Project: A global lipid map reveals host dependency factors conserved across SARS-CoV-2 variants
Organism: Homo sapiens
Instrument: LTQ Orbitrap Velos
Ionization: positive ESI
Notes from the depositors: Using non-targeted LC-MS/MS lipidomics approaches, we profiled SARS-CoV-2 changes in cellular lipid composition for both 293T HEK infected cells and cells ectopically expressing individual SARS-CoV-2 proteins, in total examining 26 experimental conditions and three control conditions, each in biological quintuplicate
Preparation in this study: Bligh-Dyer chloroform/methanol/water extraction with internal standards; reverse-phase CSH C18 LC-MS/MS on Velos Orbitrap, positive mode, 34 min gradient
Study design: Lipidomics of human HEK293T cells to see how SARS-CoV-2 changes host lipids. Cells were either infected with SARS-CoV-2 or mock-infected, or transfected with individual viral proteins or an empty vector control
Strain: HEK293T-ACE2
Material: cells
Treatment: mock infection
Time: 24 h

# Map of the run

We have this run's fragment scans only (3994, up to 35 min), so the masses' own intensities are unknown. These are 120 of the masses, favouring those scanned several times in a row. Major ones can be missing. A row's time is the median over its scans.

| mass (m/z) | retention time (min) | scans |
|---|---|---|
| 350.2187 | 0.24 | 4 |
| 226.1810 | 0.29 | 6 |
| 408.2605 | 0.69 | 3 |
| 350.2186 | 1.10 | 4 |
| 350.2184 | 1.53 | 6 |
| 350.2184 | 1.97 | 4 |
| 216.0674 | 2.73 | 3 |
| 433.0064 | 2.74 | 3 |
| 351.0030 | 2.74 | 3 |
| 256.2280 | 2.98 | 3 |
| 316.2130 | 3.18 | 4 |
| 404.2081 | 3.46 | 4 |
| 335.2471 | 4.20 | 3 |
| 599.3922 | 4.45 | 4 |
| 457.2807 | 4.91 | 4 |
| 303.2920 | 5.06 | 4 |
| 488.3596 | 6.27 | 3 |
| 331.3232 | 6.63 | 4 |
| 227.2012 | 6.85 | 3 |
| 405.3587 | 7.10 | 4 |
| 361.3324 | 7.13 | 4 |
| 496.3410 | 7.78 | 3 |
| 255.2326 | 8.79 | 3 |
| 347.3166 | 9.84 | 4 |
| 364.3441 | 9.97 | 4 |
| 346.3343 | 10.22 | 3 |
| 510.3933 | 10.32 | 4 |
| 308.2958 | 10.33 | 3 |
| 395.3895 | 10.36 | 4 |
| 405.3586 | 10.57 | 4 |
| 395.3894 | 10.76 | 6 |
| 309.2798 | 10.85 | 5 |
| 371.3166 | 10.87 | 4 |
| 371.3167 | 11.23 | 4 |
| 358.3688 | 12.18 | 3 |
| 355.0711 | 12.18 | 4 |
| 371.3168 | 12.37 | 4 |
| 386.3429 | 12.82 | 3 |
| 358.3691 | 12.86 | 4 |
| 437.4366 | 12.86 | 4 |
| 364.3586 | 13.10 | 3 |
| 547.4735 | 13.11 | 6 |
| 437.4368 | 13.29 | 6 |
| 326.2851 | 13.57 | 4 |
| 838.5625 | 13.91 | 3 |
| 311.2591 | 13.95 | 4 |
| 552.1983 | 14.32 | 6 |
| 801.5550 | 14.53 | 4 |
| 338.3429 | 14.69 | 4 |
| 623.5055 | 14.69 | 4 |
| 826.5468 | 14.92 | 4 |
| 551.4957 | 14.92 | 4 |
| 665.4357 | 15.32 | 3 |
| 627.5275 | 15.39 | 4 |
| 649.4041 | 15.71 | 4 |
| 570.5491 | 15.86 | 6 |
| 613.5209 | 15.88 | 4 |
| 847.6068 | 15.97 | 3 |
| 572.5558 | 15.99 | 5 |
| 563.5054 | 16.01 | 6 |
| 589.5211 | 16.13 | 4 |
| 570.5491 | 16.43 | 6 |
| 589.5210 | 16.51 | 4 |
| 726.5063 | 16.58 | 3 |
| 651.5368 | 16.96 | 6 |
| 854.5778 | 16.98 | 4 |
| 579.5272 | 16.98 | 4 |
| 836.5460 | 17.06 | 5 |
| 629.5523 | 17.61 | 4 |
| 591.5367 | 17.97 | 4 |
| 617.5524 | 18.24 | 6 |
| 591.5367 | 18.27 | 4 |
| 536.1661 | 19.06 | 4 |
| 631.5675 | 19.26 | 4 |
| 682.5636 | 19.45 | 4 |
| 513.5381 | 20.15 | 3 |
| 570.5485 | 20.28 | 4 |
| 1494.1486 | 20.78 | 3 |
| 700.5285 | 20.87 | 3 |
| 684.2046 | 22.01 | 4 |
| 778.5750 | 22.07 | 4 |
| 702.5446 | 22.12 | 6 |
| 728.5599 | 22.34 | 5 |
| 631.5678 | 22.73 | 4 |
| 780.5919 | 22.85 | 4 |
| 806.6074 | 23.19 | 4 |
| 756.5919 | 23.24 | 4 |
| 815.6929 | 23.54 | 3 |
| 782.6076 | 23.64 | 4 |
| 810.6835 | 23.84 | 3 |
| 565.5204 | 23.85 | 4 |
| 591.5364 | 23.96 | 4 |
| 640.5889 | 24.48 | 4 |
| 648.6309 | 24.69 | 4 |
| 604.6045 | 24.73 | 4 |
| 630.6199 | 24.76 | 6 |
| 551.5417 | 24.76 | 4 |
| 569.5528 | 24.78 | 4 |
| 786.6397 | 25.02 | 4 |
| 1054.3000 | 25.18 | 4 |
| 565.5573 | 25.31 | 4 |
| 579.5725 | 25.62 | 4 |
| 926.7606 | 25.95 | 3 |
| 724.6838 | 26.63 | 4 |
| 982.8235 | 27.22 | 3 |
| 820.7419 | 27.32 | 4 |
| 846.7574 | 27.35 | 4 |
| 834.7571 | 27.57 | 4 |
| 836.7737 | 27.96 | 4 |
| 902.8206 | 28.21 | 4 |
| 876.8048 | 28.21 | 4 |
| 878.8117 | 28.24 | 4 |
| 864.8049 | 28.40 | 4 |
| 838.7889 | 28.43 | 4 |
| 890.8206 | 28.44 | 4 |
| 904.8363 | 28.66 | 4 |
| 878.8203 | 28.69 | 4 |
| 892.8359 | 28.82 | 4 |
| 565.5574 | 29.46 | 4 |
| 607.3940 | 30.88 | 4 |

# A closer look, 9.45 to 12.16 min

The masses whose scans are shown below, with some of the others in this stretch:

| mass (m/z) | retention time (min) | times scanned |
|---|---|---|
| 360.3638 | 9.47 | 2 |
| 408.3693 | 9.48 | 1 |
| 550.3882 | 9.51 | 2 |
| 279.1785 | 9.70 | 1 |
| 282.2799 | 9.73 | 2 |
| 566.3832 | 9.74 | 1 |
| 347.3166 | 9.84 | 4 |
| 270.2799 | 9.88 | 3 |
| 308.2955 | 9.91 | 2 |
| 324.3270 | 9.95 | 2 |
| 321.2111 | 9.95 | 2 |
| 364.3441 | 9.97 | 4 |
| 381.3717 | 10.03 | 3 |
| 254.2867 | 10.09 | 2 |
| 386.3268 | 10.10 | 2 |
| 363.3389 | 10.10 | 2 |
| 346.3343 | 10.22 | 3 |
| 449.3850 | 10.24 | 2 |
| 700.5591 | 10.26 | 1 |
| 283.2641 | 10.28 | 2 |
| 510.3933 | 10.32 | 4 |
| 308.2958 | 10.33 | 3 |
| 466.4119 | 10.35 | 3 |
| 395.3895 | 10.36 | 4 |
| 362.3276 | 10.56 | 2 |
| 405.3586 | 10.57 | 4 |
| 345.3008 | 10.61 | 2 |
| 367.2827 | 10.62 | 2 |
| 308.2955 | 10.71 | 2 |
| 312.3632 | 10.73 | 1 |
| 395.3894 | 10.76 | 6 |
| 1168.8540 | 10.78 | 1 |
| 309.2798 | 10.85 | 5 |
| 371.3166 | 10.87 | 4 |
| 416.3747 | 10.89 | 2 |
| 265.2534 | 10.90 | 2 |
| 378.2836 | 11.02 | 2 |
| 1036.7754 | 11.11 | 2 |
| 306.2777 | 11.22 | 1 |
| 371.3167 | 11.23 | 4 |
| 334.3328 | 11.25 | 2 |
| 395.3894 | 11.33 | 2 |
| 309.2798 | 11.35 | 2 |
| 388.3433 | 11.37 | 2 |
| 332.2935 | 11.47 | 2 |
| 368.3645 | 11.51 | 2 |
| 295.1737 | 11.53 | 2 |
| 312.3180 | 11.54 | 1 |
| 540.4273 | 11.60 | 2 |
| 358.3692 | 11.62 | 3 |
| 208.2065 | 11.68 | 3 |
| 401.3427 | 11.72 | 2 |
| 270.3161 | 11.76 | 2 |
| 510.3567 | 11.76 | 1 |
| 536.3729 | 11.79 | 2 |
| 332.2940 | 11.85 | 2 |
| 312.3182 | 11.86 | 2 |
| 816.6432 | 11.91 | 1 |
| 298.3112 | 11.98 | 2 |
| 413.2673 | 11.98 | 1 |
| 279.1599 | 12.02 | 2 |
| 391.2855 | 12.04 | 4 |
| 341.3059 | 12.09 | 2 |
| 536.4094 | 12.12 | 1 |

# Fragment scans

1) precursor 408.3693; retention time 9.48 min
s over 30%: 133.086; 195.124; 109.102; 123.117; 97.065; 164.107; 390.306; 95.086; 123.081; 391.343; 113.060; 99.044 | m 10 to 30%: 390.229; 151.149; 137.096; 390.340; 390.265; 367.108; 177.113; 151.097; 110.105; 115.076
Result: Ion formula probably C22H50NO5+. A better scan would help confirm this. Confidence 0.66.
Ranked candidates for C22H46O5 [M+NH4]+: 0.36 2-[2-[2-(2-tetradecoxyethoxy)ethoxy]ethoxy]ethanol, CCCCCCCCCCCCCCOCCOCCOCCOCCO; 0.64 something else
Peak formulas, by exact mass: 391.343 C22H47O5+ (NH3 lost); 195.124 C8H19O5+; 151.149 C11H19+; 151.097 C6H15O4+; 137.096 C9H13O+; 123.117 C9H15+; 123.081 C8H11O+; 115.076 C6H11O2+; 113.060 C6H9O2+; 109.102 C8H13+; 99.044 C5H7O2+; 97.065 C6H9O+; 95.086 C7H11+

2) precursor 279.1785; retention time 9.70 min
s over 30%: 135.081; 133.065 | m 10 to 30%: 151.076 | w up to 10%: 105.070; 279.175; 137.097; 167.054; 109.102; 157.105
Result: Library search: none. Candidate ion formulas, none certain: C17H27OS+ 0.39. Low-mass fragments fit 135.081 C9H11O+, 105.070 C8H9+.

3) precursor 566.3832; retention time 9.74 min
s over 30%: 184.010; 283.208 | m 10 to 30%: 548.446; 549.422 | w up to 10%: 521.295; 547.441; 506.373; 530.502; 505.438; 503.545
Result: Ion formula probably C28H57NO8P+.

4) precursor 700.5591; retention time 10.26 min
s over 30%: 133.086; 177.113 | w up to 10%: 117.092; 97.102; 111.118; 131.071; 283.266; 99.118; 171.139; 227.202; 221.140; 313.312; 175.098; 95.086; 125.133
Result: Likely formula C36H74O11 ([M+NH4]+, ion C36H78NO11+). Confidence 0.98.
Ranked candidates for C36H74O11 [M+NH4]+: 0.50 CCCCCCCCCCCCCCCCOCCOCCOCCOCCOCCOCCOCCOCCOCCOCCO; 0.50 something else
Peak formulas, by exact mass: 177.113 C8H17O4+; 133.086 C6H13O3+; 131.071 C6H11O3+; 117.092 C6H13O2+; 111.118 C8H15+; 97.102 C7H13+

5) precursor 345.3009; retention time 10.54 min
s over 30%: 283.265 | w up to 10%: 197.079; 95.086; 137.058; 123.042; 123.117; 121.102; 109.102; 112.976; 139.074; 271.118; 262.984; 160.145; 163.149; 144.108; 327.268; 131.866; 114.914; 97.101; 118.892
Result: Likely formula C20H40O4 ([M+H]+, ion C20H41O4+). Confidence 0.91.
Peak formulas, by exact mass: 283.265 C18H35O2+ (C2H6O2 lost); 95.086 C7H11+

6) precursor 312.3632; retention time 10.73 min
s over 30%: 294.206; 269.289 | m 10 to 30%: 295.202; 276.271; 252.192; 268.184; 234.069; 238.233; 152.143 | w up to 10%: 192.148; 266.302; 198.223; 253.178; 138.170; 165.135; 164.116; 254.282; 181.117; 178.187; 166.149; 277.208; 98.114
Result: Ion formula probably C21H46N+. Much of the strong signal is not assigned to this ion.

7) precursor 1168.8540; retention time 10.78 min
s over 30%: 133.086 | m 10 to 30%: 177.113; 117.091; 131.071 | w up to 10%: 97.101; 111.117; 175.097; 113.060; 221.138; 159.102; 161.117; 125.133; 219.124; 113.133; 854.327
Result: Likely formula C58H118O21 ([M+NH4]+, ion C58H122NO21+). Confidence 0.89.
Ranked candidates for C58H118O21 [M+NH4]+: 0.49 CCCCCCCCCCCCCCCCCCOCCOCCOCCOCCOCCOCCOCCOCCOCCOCCOCCOCCOCCOCCOCCOCCOCCOCCOCCOCCO; 0.51 something else
Peak formulas, by exact mass: 221.138 C10H21O5+; 177.113 C8H17O4+; 175.097 C8H15O4+; 133.086 C6H13O3+; 131.071 C6H11O3+; 117.091 C6H13O2+; 113.060 C6H9O2+; 111.117 C8H15+; 97.101 C7H13+

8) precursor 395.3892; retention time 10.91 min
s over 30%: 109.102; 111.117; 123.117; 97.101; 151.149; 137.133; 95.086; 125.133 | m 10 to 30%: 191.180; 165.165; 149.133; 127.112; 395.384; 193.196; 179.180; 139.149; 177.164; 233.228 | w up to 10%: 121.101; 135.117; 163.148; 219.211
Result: Likely formula C26H50O2 ([M+H]+, ion C26H51O2+). Confidence 0.80.
Peak formulas, by exact mass: 193.196 C14H25+; 191.180 C14H23+; 179.180 C13H23+; 177.164 C13H21+; 165.165 C12H21+; 163.148 C12H19+; 151.149 C11H19+; 149.133 C11H17+; 139.149 C10H19+; 137.133 C10H17+; 135.117 C10H15+; 127.112 C8H15O+; 125.133 C9H17+; 123.117 C9H15+; 121.101 C9H13+; 111.117 C8H15+; 109.102 C8H13+; 97.101 C7H13+; 95.086 C7H11+

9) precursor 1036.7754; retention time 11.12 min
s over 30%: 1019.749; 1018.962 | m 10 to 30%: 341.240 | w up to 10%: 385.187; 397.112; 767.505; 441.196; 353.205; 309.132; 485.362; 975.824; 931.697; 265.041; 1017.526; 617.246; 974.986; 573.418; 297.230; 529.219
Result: Likely formula C52H106O18 ([M+NH4]+, ion C52H110NO18+). A better scan would help confirm this. Confidence 0.73.
Ranked candidates for C52H106O18 [M+NH4]+: 0.35 CCCCCCCCCCCCCCCCCCOCCOCCOCCOCCOCCOCCOCCOCCOCCOCCOCCOCCOCCOCCOCCOCCOCCO; 0.65 something else
Peak formulas, by exact mass: 1019.749 C52H107O18+ (NH3 lost); 385.187 C19H29O8+

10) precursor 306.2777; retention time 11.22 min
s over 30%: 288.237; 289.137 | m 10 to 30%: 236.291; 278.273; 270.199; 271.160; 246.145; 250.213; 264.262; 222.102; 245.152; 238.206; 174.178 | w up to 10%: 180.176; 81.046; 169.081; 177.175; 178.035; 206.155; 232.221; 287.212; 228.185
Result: Ion formula C18H37NNaO+; adduct and structure open. This ion alone may not settle the call. Much of the strong signal is not assigned to this ion.

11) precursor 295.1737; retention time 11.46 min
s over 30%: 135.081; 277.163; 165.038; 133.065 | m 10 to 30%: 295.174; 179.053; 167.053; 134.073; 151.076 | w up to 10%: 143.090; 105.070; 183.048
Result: Ion formula probably C17H27O2S+. Confidence 0.79.
Peak formulas, by exact mass: 295.174 precursor; 277.163 C17H25OS+ (H2O lost); 179.053 C10H11OS+ (C7H16O lost); 167.053 C9H11OS+ (C8H16O lost); 165.038 C9H9OS+ (C8H18O lost); 151.076 C9H11O2+ (C8H16S lost); 143.090 C8H15S+ (C9H12O2 lost); 135.081 C9H11O+ (C8H16OS lost); 134.073 C9H10O+•; 133.065 C9H9O+ (C8H18OS lost)

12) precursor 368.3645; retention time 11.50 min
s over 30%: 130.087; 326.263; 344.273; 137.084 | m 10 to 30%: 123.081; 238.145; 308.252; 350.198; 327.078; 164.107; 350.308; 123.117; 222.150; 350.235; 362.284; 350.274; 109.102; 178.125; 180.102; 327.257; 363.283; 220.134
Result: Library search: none. Formula: undetermined. Low-mass fragments fit 130.087 C6H12NO2+, 123.117 C9H15+, 123.081 C8H11O+, 109.102 C8H13+.

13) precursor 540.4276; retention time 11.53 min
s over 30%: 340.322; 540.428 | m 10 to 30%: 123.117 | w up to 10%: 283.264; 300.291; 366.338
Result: Ion formula C31H58NO6+; adduct and structure open. Confidence 0.99.
Peak formulas, by exact mass: 540.428 precursor; 366.338 C23H44NO2+ (C8H14O4 lost); 340.322 C21H42NO2+; 300.291 C18H38NO2+; 283.264 C18H35O2+; 123.117 C9H15+

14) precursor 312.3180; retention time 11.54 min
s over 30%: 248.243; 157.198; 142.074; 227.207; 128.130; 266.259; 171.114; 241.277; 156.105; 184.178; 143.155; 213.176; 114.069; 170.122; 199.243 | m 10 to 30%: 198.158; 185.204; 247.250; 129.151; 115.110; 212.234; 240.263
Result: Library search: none. Formula: undetermined.

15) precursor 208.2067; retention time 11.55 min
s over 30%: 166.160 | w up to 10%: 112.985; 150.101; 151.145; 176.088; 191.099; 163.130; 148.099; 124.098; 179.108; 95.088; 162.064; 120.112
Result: Ion formula C14H26N+; adduct and structure open. Confidence 0.97.
Ranked candidates for C14H25N [M+H]+: 0.24 C=CCC1CCC(CC)C2CCCCN12; 0.04 1-(4-tert-butylcyclohexen-1-yl)pyrrolidine, CC(C)(C)C1CC=C(N2CCCC2)CC1; 0.72 something else
Peak formulas, by exact mass: 166.160 C11H20N+ (C3H6 lost)

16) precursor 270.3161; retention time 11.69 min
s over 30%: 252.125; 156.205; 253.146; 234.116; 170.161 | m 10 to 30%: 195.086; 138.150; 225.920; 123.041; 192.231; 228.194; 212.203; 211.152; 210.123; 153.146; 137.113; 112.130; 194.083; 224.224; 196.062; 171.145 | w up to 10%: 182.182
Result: Ion formula probably C18H40N+. Much of the strong signal is not assigned to this ion.

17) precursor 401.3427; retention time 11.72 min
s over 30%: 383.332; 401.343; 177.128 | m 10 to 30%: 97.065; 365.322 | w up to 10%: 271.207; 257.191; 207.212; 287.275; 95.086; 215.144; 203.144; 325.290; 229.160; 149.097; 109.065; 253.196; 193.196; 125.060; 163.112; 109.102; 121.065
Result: [M+H]+ of C27H44O2. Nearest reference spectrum 7-alpha-hydroxy-4-cholesten-3-one, CC(C)CCCC(C)C1CCC2C3C(O)CC4=CC(=O)CCC4(C)C3CCC12C; the fit is partial, so an isomer is as likely. Alternative with the same formula: 7alpha-Hydroxy-4-cholesten-3-one (CC(C)CCCC(C)C1CCC2C3C(O)C=C4CC(=O)CCC4(C)C3CCC12C).
Peak formulas, by exact mass: 401.343 precursor; 383.332 C27H43O+ (H2O lost); 365.322 C27H41+ (2 H2O lost); 325.290 C24H37+ (C3H8O2 lost); 287.275 C21H35+ (C6H10O2 lost); 271.207 C19H27O+ (C8H18O lost); 257.191 C18H25O+ (C9H20O lost); 229.160 C16H21O+ (C11H24O lost); 207.212 C15H27+ (C12H18O2 lost); 203.144 C14H19O+ (C13H26O lost); 193.196 C14H25+; 177.128 C12H17O+; 163.112 C11H15O+; 149.097 C10H13O+; 125.060 C7H9O2+; 121.065 C8H9O+; 109.102 C8H13+; 97.065 C6H9O+; 95.086 C7H11+

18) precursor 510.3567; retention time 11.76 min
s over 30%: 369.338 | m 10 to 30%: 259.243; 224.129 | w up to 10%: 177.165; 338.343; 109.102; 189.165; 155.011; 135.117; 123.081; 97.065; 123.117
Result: Fragments are those of a lysophosphatidylethanolamine. Mass fits LPE 20:0, C25H52NO7P, as [M+H]+.
Peak formulas, by exact mass: 369.338 C23H45O3+ (C2H8NO4P lost); 338.343 C22H44NO+ (C3H9O6P lost); 259.243 C19H31+; 224.129 C12H18NO3+; 189.165 C14H21+; 177.165 C13H21+; 155.011 C3H8O5P+; 135.117 C10H15+; 109.102 C8H13+

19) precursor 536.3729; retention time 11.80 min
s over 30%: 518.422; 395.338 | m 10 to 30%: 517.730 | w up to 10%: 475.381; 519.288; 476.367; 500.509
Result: Ion formula C27H55NO7P+; adduct and structure open. A better scan would help confirm this. Much of the strong signal is not assigned to this ion.

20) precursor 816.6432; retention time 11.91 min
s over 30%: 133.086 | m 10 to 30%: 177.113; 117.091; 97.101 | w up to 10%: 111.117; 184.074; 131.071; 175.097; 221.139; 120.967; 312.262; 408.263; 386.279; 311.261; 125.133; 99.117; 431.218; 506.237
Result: Likely formula C42H86O13 ([M+NH4]+, ion C42H90NO13+). Confidence 0.92.
Ranked candidates for C42H86O13 [M+NH4]+: 0.49 CCCCCCCCCCCCCCCCCCOCCOCCOCCOCCOCCOCCOCCOCCOCCOCCOCCOCCO; 0.51 something else
Peak formulas, by exact mass: 177.113 C8H17O4+; 133.086 C6H13O3+; 131.071 C6H11O3+; 117.091 C6H13O2+; 111.117 C8H15+; 97.101 C7H13+

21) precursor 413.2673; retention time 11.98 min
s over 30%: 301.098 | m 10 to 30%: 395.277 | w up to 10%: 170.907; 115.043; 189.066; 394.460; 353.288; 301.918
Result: Ion formula C24H38NaO4+; adduct and structure open. This ion alone may not settle the call. Much of the strong signal is not assigned to this ion.

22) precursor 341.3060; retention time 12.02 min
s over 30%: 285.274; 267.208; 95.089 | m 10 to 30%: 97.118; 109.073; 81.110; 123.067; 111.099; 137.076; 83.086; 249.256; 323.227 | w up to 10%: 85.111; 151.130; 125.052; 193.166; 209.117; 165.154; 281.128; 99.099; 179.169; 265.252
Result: Ion formula C21H41O3+; adduct and structure open. A better scan would help confirm this. Much of the strong signal is not assigned to this ion.

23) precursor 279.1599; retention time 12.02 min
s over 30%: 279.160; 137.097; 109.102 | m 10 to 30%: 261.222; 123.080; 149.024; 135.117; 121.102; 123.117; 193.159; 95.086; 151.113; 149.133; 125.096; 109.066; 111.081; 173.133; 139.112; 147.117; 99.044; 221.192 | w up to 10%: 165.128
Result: Likely formula C16H22O4 ([M+H]+, ion C16H23O4+). Confidence 0.90.
Ranked candidates for C16H22O4 [M+H]+: 0.11 Dibutyl phthalate, CCCCOC(=O)c1ccccc1C(=O)OCCCC; 0.03 Diisobutyl phthalate, CC(C)COC(=O)c1ccccc1C(=O)OCC(C)C; 0.86 something else
Peak formulas, by exact mass: 279.160 precursor; 193.159 C13H21O+ (C3H2O3 lost); 173.133 C13H17+ (C3H6O4 lost); 165.128 C11H17O+ (C5H6O3 lost); 151.113 C10H15O+ (C6H8O3 lost); 149.133 C11H17+ (C5H6O4 lost); 149.024 C8H5O3+ (C8H18O lost); 147.117 C11H15+ (C5H8O4 lost); 139.112 C9H15O+ (C7H8O3 lost); 137.097 C9H13O+ (C7H10O3 lost); 135.117 C10H15+ (C6H8O4 lost); 125.096 C8H13O+ (C8H10O3 lost); 123.117 C9H15+ (C7H8O4 lost); 123.080 C8H11O+ (C8H12O3 lost); 121.102 C9H13+ (C7H10O4 lost); 111.081 C7H11O+ (C9H12O3 lost); 109.102 C8H13+ (C8H10O4 lost); 109.066 C7H9O+ (C9H14O3 lost); 99.044 C5H7O2+ (C11H16O2 lost); 95.086 C7H11+ (C9H12O4 lost)

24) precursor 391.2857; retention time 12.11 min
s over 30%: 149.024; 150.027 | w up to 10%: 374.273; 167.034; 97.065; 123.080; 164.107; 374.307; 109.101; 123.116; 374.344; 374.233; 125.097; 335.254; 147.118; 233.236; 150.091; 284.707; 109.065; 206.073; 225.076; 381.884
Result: Tentatively Dioctyl Phthalate, CCCCCCCCOC(=O)c1ccccc1C(=O)OCCCCCCCC or a related isomer (C24H38O4, [M+H]+). Confidence 0.56. Class: Benzene and substituted derivatives.
Peak formulas, by exact mass: 167.034 C8H7O4+; 149.024 C8H5O3+; 147.118 C11H15+; 125.097 C8H13O+; 123.116 C9H15+; 123.080 C8H11O+; 109.101 C8H13+; 97.065 C6H9O+

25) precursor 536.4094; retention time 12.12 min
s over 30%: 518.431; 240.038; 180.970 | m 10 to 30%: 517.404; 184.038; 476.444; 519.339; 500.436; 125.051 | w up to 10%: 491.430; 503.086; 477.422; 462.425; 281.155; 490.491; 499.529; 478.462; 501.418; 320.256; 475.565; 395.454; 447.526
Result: Ion formula C28H59NO6P+; adduct and structure open. A better scan would help confirm this. Much of the strong signal is not assigned to this ion.

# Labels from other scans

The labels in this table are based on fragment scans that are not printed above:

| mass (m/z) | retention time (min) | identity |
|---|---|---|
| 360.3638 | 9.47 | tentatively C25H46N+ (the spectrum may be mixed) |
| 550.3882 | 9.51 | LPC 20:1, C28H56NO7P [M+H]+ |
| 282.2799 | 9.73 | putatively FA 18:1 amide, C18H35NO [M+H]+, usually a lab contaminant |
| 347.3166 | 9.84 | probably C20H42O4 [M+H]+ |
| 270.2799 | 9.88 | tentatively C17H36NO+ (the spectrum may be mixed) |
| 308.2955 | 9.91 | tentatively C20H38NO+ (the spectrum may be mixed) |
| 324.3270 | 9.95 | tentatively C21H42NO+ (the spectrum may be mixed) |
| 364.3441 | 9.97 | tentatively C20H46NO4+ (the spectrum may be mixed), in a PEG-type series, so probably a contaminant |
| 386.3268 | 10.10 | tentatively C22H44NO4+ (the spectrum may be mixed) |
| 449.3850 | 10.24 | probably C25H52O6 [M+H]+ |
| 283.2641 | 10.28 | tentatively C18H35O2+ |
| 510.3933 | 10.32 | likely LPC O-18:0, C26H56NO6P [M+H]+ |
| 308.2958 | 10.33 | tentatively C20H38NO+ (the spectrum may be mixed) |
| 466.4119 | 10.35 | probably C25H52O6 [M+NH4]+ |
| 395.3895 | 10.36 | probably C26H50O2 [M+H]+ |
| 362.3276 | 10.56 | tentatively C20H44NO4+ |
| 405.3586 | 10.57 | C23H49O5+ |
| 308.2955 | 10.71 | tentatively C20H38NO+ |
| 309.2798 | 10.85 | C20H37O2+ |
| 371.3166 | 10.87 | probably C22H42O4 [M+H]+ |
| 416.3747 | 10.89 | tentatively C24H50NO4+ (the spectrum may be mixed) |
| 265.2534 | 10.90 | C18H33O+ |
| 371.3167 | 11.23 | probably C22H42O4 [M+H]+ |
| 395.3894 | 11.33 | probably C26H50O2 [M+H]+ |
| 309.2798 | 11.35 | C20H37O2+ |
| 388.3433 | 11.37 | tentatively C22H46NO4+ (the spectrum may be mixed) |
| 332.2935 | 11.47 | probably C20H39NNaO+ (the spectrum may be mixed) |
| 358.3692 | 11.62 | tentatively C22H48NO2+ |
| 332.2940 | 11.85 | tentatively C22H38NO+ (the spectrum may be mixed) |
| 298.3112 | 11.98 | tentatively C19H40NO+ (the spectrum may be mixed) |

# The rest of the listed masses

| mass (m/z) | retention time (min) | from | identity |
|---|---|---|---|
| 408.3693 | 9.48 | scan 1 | tentatively C22H50NO5+, in a PEG-type series, so probably a contaminant |
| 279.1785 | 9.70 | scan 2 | unassigned |
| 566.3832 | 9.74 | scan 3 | tentatively C28H57NO8P+ |
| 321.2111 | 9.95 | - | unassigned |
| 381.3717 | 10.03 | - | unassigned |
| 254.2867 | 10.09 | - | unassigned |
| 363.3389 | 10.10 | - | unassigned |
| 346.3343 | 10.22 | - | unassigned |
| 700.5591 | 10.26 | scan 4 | probably C36H74O11 [M+NH4]+ |
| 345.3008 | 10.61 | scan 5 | probably C20H40O4 [M+H]+ |
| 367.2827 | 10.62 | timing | probably [M+Na]+ of the molecule that gives 345.3008 (C20H40O4) |
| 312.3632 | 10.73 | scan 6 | tentatively C21H46N+ (the spectrum may be mixed) |
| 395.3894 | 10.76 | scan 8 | probably C26H50O2 [M+H]+ |
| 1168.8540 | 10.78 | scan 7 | probably C58H118O21 [M+NH4]+ |
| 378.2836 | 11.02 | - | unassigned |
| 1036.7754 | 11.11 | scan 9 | probably C52H106O18 [M+NH4]+ |
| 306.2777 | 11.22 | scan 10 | probably C18H37NNaO+ (the spectrum may be mixed) |
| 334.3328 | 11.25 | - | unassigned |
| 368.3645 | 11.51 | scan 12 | unassigned |
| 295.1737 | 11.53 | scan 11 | tentatively C17H27O2S+ |
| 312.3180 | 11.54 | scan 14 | unassigned |
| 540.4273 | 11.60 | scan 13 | C31H58NO6+ |
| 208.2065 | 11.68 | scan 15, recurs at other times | C14H26N+ (perhaps background, or a peak's tail) |
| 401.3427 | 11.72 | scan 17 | tentatively 7-alpha-hydroxy-4-cholesten-3-one or an isomer, C27H44O2 [M+H]+ |
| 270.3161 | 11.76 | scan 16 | tentatively C18H40N+ (the spectrum may be mixed) |
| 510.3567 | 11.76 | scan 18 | LPE 20:0, C25H52NO7P [M+H]+ |
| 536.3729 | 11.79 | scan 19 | probably C27H55NO7P+ (the spectrum may be mixed) |
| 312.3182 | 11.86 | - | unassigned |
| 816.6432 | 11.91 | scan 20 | probably C42H86O13 [M+NH4]+ |
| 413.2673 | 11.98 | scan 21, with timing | probably [M+Na]+ of the molecule that gives 391.2855 (tentatively Dioctyl Phthalate or an isomer), usually a lab contaminant |
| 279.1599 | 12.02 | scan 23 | probably C16H22O4 [M+H]+ |
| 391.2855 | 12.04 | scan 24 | tentatively Dioctyl Phthalate or an isomer, C24H38O4 [M+H]+, usually a lab contaminant |
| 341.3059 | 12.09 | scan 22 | probably C21H41O3+ (the spectrum may be mixed) |
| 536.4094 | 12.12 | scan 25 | probably C28H59NO6P+ (the spectrum may be mixed) |

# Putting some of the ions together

- At 10.61 min, 2 masses probably come from one molecule, C20H40O4: 345.3008 [M+H]+ and 367.2827 [M+Na]+.
- At 12.04 min, 2 masses probably come from one molecule, tentatively Dioctyl Phthalate or an isomer (C24H38O4), usually a lab contaminant: 391.2855 [M+H]+ and 413.2673 [M+Na]+.